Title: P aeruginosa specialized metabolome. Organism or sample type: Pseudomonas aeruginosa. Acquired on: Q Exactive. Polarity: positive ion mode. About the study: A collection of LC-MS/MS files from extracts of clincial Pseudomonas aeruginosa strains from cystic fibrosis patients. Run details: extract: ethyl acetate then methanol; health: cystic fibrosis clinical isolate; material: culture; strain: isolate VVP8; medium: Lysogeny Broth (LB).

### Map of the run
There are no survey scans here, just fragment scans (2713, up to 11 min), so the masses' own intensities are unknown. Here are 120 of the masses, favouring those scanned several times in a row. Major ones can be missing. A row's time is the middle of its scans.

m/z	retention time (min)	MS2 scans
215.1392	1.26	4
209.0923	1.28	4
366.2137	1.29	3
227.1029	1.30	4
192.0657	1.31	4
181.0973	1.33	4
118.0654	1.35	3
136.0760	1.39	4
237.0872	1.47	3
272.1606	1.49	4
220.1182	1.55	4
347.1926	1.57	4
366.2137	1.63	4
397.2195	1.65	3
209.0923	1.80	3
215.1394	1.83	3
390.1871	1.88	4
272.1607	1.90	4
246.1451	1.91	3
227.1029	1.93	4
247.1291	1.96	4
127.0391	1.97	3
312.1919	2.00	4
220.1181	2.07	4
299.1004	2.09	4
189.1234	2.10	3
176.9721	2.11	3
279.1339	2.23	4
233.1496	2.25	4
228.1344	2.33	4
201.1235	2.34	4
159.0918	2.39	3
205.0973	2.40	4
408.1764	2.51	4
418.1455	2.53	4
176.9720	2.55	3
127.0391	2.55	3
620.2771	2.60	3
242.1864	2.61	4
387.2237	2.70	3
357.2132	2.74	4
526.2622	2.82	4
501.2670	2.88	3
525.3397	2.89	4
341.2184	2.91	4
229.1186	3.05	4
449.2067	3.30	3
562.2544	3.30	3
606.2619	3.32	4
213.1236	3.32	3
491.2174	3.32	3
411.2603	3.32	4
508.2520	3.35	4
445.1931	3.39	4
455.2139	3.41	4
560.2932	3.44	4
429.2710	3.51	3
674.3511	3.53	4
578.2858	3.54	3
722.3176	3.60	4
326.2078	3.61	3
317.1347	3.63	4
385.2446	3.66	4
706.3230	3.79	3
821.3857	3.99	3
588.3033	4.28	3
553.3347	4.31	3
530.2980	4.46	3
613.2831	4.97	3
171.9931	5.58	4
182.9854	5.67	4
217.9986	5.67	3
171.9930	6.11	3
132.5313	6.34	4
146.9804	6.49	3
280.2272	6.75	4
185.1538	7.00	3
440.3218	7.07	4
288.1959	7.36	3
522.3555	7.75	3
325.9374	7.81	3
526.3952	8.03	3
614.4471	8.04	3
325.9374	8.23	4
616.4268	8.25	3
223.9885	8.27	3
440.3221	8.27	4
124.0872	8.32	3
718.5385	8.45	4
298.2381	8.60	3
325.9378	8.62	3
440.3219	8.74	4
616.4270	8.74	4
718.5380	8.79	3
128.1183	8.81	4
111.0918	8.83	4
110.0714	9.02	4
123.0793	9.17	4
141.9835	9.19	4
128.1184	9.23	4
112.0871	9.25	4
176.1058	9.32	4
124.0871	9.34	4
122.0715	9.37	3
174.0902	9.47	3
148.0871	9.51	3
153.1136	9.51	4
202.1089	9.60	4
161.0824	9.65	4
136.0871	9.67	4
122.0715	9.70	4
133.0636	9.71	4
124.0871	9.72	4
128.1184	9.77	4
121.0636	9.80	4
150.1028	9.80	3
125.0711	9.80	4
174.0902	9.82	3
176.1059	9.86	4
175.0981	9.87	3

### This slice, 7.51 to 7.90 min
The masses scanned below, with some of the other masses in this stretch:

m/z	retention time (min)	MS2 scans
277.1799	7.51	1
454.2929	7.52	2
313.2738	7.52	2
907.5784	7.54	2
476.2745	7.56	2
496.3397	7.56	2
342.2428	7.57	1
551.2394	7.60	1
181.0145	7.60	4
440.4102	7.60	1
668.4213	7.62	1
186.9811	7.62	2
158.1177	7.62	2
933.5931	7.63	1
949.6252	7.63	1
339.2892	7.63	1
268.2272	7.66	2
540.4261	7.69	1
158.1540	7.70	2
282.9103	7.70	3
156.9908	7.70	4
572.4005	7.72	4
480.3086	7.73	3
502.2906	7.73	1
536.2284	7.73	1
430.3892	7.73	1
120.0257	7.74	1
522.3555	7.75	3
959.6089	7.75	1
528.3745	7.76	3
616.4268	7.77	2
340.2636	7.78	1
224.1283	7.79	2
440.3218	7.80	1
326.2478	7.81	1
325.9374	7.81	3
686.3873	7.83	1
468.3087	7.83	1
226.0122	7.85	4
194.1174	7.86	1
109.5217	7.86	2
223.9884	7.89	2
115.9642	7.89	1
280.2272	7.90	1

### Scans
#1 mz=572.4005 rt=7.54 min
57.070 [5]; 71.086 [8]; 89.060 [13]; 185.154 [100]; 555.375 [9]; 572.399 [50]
Fragment formulas: 555.375 C27H55O11+, 185.154 C11H21O2+, 89.060 C4H9O2+, 71.086 C5H11+. Likely CCCCCCCCC(=O)OCCOCCOCCOCCOCCOCCOCCOCCOCCO (C27H54O11, [M+NH4]+).
Possible structures for C27H54O11 [M+NH4]+ (probability):
- CCCCCCCCC(=O)OCCOCCOCCOCCOCCOCCOCCOCCOCCO: 71%
- something else: 29%

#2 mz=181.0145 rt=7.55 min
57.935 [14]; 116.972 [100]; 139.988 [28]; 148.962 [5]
Likely inorganic or metal-containing ion.

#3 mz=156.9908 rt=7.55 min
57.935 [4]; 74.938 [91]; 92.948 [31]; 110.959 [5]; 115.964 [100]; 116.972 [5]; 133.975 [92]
Likely inorganic or metal-containing ion.

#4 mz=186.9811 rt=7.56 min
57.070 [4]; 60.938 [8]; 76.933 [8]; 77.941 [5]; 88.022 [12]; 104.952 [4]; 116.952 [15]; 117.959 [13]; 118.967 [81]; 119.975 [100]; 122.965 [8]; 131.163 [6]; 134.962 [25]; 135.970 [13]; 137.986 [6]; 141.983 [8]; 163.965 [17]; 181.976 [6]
Likely inorganic or metal-containing ion.

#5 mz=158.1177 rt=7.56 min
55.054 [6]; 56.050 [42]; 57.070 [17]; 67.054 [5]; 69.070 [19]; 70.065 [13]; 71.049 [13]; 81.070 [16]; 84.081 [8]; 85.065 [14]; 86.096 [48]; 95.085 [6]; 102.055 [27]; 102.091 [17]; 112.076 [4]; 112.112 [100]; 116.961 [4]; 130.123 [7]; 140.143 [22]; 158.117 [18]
Assigned ions: 112.112 C7H14N+, 86.096 C5H12N+. Ion C8H16NO2+, likely [M+H]+ of C8H15NO2; structure open. Likely class: Carboxylic acids and derivatives.

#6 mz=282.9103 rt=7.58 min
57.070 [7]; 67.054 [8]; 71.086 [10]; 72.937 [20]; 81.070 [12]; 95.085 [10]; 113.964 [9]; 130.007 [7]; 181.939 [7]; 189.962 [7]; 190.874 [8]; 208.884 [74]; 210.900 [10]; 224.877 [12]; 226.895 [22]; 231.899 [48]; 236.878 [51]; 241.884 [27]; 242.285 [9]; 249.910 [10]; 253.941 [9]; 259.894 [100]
Likely inorganic or metal-containing ion.

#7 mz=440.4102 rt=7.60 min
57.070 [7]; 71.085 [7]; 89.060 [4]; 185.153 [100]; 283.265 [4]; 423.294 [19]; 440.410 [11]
Peaks explained: 185.153 C11H21O2+, 71.085 C5H11+, 57.070 C4H9+. Tentative composition C27H54NO3+.

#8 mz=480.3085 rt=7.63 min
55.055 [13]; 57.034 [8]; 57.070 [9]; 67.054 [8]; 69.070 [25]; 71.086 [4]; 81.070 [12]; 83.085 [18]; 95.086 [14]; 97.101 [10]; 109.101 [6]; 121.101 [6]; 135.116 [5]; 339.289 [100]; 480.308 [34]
Fragment formulas: 339.289 C21H39O3+, 83.085 C6H11+, 69.070 C5H9+. Fragments are those of a lysophosphatidylethanolamine. Mass fits LPE 18:1, C23H46NO7P, as [M+H]+. The chain is known only by its carbons and double bonds.

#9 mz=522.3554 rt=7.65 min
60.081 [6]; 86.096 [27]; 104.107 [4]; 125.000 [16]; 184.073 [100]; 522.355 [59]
Assigned ions: 184.073 C5H15NO4P+, 86.096 C5H12N+. lysophosphatidylcholine; LPC 18:1; C26H52NO7P; [M+H]+.

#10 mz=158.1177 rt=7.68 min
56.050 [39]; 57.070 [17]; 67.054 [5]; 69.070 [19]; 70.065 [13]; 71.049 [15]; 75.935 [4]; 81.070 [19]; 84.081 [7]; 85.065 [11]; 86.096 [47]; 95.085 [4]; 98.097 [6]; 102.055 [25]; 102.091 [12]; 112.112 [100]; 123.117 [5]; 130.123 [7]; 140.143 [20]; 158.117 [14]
Assigned ions: 112.112 C7H14N+, 102.055 C4H8NO2+, 86.096 C5H12N+, 56.050 C3H6N+. Ion C8H16NO2+, likely [M+H]+ of C8H15NO2; structure open.
Possible structures for C8H15NO2 [M+H]+ (probability):
- 2-(ethenylamino)-4-methylpentanoic acid, C=CNC(CC(C)C)C(=O)O: 12%
- 2-methyl-4-(2-methylpropyl)-1,3-oxazolidin-5-one, CC(C)CC1NC(C)OC1=O: 4%
- something else: 84%

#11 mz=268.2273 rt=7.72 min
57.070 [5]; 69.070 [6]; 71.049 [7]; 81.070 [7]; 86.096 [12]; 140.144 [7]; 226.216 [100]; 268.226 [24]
Composition C16H30NO2+; not identified further.

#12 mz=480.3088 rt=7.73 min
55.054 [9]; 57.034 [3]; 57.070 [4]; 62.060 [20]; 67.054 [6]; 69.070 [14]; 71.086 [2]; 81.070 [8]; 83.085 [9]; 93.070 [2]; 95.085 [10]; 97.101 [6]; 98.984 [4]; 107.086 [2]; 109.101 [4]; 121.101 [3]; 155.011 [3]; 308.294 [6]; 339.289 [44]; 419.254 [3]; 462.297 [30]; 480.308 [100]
Peaks explained: 462.297 C23H45NO6P+, 339.289 C21H39O3+, 62.060 C2H8NO+. Fragments are those of a lysophosphatidylethanolamine. Mass fits LPE 18:1, C23H46NO7P, as [M+H]+. The chain is known only by its carbons and double bonds.

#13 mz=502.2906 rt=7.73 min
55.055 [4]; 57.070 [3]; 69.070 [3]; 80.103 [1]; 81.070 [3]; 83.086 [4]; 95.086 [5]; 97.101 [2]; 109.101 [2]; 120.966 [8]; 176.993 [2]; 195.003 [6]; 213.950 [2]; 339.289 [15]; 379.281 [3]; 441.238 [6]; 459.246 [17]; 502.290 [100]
Comes out with scan 8, and the two masses fit one molecule, C23H46NO7P, as [M+H]+ there and [M+Na]+ here. The ion is then C23H46NNaO7P+.

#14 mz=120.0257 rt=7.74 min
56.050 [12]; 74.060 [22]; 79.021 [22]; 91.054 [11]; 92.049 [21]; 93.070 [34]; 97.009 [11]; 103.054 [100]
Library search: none. Formula: undetermined.

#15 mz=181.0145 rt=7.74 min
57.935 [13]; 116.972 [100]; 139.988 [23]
Likely inorganic or metal-containing ion.

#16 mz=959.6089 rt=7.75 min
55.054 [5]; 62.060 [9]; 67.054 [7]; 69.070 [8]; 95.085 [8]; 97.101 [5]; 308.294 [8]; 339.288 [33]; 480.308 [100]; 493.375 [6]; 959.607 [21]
Appears at about the same time as scan 8, and together they fit one molecule, C23H46NO7P, as [M+H]+ there and [2M+H]+ here. Probably LPE 18:1, C23H46NO7P, as [2M+H]+. Another ion of the same compound would help confirm this.

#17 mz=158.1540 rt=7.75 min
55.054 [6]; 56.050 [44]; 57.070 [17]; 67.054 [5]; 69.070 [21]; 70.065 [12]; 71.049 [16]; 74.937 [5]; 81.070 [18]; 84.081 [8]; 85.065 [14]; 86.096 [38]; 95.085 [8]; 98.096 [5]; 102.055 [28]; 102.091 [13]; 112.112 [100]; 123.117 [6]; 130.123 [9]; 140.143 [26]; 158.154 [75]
Peaks explained: 140.143 C9H18N+, 112.112 C7H14N+, 86.096 C5H12N+, 81.070 C6H9+, 69.070 C5H9+, 56.050 C3H6N+. Ion C9H20NO+, likely [M+H]+ of C9H19NO; structure open.

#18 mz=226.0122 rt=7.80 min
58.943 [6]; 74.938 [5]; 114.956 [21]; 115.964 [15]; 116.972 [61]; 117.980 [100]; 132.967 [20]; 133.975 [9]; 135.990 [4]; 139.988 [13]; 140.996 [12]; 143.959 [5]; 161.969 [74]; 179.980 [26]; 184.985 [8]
Likely inorganic or metal-containing ion.

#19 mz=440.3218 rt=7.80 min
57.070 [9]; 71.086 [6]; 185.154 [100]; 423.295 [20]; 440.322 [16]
Assigned product ions: 423.295 C21H43O8+, 185.154 C11H21O2+, 71.086 C5H11+, 57.070 C4H9+. Tentatively CCCCCCCCC(=O)OCCOCCOCCOCCOCCOCCO (C21H42O8, [M+NH4]+). Likely class: Fatty Acyls.
Possible structures for C21H42O8 [M+NH4]+ (probability):
- CCCCCCCCC(=O)OCCOCCOCCOCCOCCOCCO: 64%
- CC(CC(=O)OCCOCCOCCOCCOCCOCCO)CC(C)(C)C: 5%
- something else: 31%

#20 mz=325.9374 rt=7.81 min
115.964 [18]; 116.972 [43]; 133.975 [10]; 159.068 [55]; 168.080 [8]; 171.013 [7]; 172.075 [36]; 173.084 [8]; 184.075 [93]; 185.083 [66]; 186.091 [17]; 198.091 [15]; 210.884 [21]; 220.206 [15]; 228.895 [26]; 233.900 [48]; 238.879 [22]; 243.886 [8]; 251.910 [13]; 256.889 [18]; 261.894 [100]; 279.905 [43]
Likely inorganic or metal-containing ion.

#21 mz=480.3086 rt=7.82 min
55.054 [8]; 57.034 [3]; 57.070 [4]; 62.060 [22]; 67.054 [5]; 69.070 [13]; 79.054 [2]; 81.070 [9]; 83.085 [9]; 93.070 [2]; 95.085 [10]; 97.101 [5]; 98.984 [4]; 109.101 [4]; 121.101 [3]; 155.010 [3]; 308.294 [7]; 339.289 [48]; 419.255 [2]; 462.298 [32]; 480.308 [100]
Fragment formulas: 462.298 C23H45NO6P+, 339.289 C21H39O3+. lysophosphatidylethanolamine; LPE 18:1; C23H46NO7P; [M+H]+. Double-bond position and branching are not determined.

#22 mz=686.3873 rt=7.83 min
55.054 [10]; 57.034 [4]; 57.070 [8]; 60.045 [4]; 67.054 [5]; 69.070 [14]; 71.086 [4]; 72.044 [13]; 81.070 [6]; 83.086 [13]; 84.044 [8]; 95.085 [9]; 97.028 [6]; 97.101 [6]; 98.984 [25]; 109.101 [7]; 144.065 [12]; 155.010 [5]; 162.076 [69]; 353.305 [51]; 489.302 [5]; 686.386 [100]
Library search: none. Tentative formulas, best first: C31H61NO13P+ 0.37. Low-mass fragments fit 162.076 C6H12NO4+, 144.065 C6H10NO3+, 83.086 C6H11+, 72.044 C3H6NO+, 69.070 C5H9+.

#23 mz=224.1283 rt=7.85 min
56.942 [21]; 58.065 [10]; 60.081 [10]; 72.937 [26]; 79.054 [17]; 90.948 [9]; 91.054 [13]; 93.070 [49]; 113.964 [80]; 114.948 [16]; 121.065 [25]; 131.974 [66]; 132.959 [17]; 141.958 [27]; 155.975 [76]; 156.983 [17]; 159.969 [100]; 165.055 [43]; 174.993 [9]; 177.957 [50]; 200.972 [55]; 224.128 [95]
Composition C12H18NO3+; not identified further. A better scan would help confirm this. Much of the strong signal is not assigned to this ion.

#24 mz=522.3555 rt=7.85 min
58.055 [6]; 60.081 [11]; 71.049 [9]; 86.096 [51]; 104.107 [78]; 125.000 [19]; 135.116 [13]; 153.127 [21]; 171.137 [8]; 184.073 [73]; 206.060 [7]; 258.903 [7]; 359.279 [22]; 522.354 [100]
Peaks explained: 184.073 C5H15NO4P+, 104.107 C5H14NO+, 86.096 C5H12N+. lysophosphatidylcholine; LPC 18:1; C26H52NO7P; [M+H]+. Double-bond position and branching are not determined.

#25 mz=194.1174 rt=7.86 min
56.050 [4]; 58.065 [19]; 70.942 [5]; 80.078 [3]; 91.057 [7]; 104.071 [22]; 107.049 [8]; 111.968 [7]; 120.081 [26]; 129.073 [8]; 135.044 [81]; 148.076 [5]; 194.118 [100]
Assigned ions: 148.076 C9H10NO+, 135.044 C8H7O2+, 120.081 C8H10N+, 107.049 C7H7O+, 104.071 C4H10NO2+, 58.065 C3H8N+. Tentatively (4-carboxyphenyl)methyl-trimethylazanium, C[N+](C)(C)Cc1ccc(C(=O)O)cc1 (C11H16NO2, [M]+).
Possible structures for C11H16NO2 [M]+ (probability):
- (4-carboxyphenyl)methyl-trimethylazanium, C[N+](C)(C)Cc1ccc(C(=O)O)cc1: 54%
- (3-carboxyphenyl)methyl-trimethylazanium, C[N+](C)(C)Cc1cccc(C(=O)O)c1: 6%
- something else: 40%

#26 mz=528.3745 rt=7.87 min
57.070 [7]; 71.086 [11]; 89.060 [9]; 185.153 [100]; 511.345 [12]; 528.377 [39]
Assigned product ions: 185.153 C11H21O2+, 89.060 C4H9O2+, 71.086 C5H11+. Tentatively CCCCCCCCC(=O)OCCOCCOCCOCCOCCOCCOCCOCCO (C25H50O10, [M+NH4]+). Likely class: Fatty Acyls.
Possible structures for C25H50O10 [M+NH4]+ (probability):
- CCCCCCCCC(=O)OCCOCCOCCOCCOCCOCCOCCOCCO: 66%
- something else: 34%

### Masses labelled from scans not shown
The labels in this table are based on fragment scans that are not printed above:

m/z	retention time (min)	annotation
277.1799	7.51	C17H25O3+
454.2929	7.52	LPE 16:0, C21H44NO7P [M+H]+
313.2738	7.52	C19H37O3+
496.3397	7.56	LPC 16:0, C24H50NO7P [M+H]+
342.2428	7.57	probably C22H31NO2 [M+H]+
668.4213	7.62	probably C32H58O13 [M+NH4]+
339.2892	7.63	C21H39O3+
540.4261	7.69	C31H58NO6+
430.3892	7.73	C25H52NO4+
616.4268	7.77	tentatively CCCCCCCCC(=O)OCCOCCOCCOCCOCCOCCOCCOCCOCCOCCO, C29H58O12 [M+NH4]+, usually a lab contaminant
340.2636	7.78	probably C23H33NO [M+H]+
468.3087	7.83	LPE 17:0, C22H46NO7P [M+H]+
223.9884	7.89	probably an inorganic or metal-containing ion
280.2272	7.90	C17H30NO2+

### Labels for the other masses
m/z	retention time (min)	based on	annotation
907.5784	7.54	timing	probably [2M+H]+ of the molecule that gives 454.2929 (LPE 16:0)
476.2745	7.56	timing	probably [M+Na]+ of the molecule that gives 454.2929 (LPE 16:0)
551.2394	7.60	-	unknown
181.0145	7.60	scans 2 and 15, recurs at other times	probably an inorganic or metal-containing ion (perhaps background, or a peak's tail)
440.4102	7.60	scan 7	tentatively C27H54NO3+
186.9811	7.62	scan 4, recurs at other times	probably an inorganic or metal-containing ion (perhaps background, or a peak's tail)
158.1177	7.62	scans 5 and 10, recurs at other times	probably C8H15NO2 [M+H]+ (perhaps background, or a peak's tail)
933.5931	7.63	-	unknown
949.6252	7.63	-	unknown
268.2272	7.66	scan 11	C16H30NO2+
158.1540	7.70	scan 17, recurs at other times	probably C9H19NO [M+H]+ (perhaps background, or a peak's tail)
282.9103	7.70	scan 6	probably an inorganic or metal-containing ion
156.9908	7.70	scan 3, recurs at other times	probably an inorganic or metal-containing ion (perhaps background, or a peak's tail)
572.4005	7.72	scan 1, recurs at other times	likely CCCCCCCCC(=O)OCCOCCOCCOCCOCCOCCOCCOCCOCCO, C27H54O11 [M+NH4]+, usually a lab contaminant (perhaps background, or a peak's tail)
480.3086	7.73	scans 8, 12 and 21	LPE 18:1, C23H46NO7P [M+H]+
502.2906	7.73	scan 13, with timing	probably [M+Na]+ of the molecule that gives 480.3086 (LPE 18:1)
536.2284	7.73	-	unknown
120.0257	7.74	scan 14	unknown
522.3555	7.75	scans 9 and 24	LPC 18:1, C26H52NO7P [M+H]+
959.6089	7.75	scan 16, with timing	probably [2M+H]+ of the molecule that gives 480.3086 (LPE 18:1)
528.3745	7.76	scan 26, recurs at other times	tentatively CCCCCCCCC(=O)OCCOCCOCCOCCOCCOCCOCCOCCO, C25H50O10 [M+NH4]+, usually a lab contaminant (perhaps background, or a peak's tail)
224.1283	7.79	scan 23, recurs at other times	probably C12H18NO3+ (the spectrum may be mixed) (perhaps background, or a peak's tail)
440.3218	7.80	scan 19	tentatively CCCCCCCCC(=O)OCCOCCOCCOCCOCCOCCO, C21H42O8 [M+NH4]+, usually a lab contaminant
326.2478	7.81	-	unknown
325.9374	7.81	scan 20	probably an inorganic or metal-containing ion
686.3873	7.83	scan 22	unknown
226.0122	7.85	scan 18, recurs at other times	probably an inorganic or metal-containing ion (perhaps background, or a peak's tail)
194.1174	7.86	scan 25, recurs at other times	tentatively (4-carboxyphenyl)methyl-trimethylazanium, C11H16NO2 [M]+, usually a lab contaminant (perhaps background, or a peak's tail)
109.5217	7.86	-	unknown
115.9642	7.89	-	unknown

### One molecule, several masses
- At 7.52 min, 3 masses probably come from one molecule, LPE 16:0 (C21H44NO7P): 454.2929 [M+H]+, 476.2745 [M+Na]+ and 907.5784 [2M+H]+.
- At 7.73 min, 3 masses probably come from one molecule, LPE 18:1 (C23H46NO7P): 480.3086 [M+H]+, 502.2906 [M+Na]+ and 959.6089 [2M+H]+.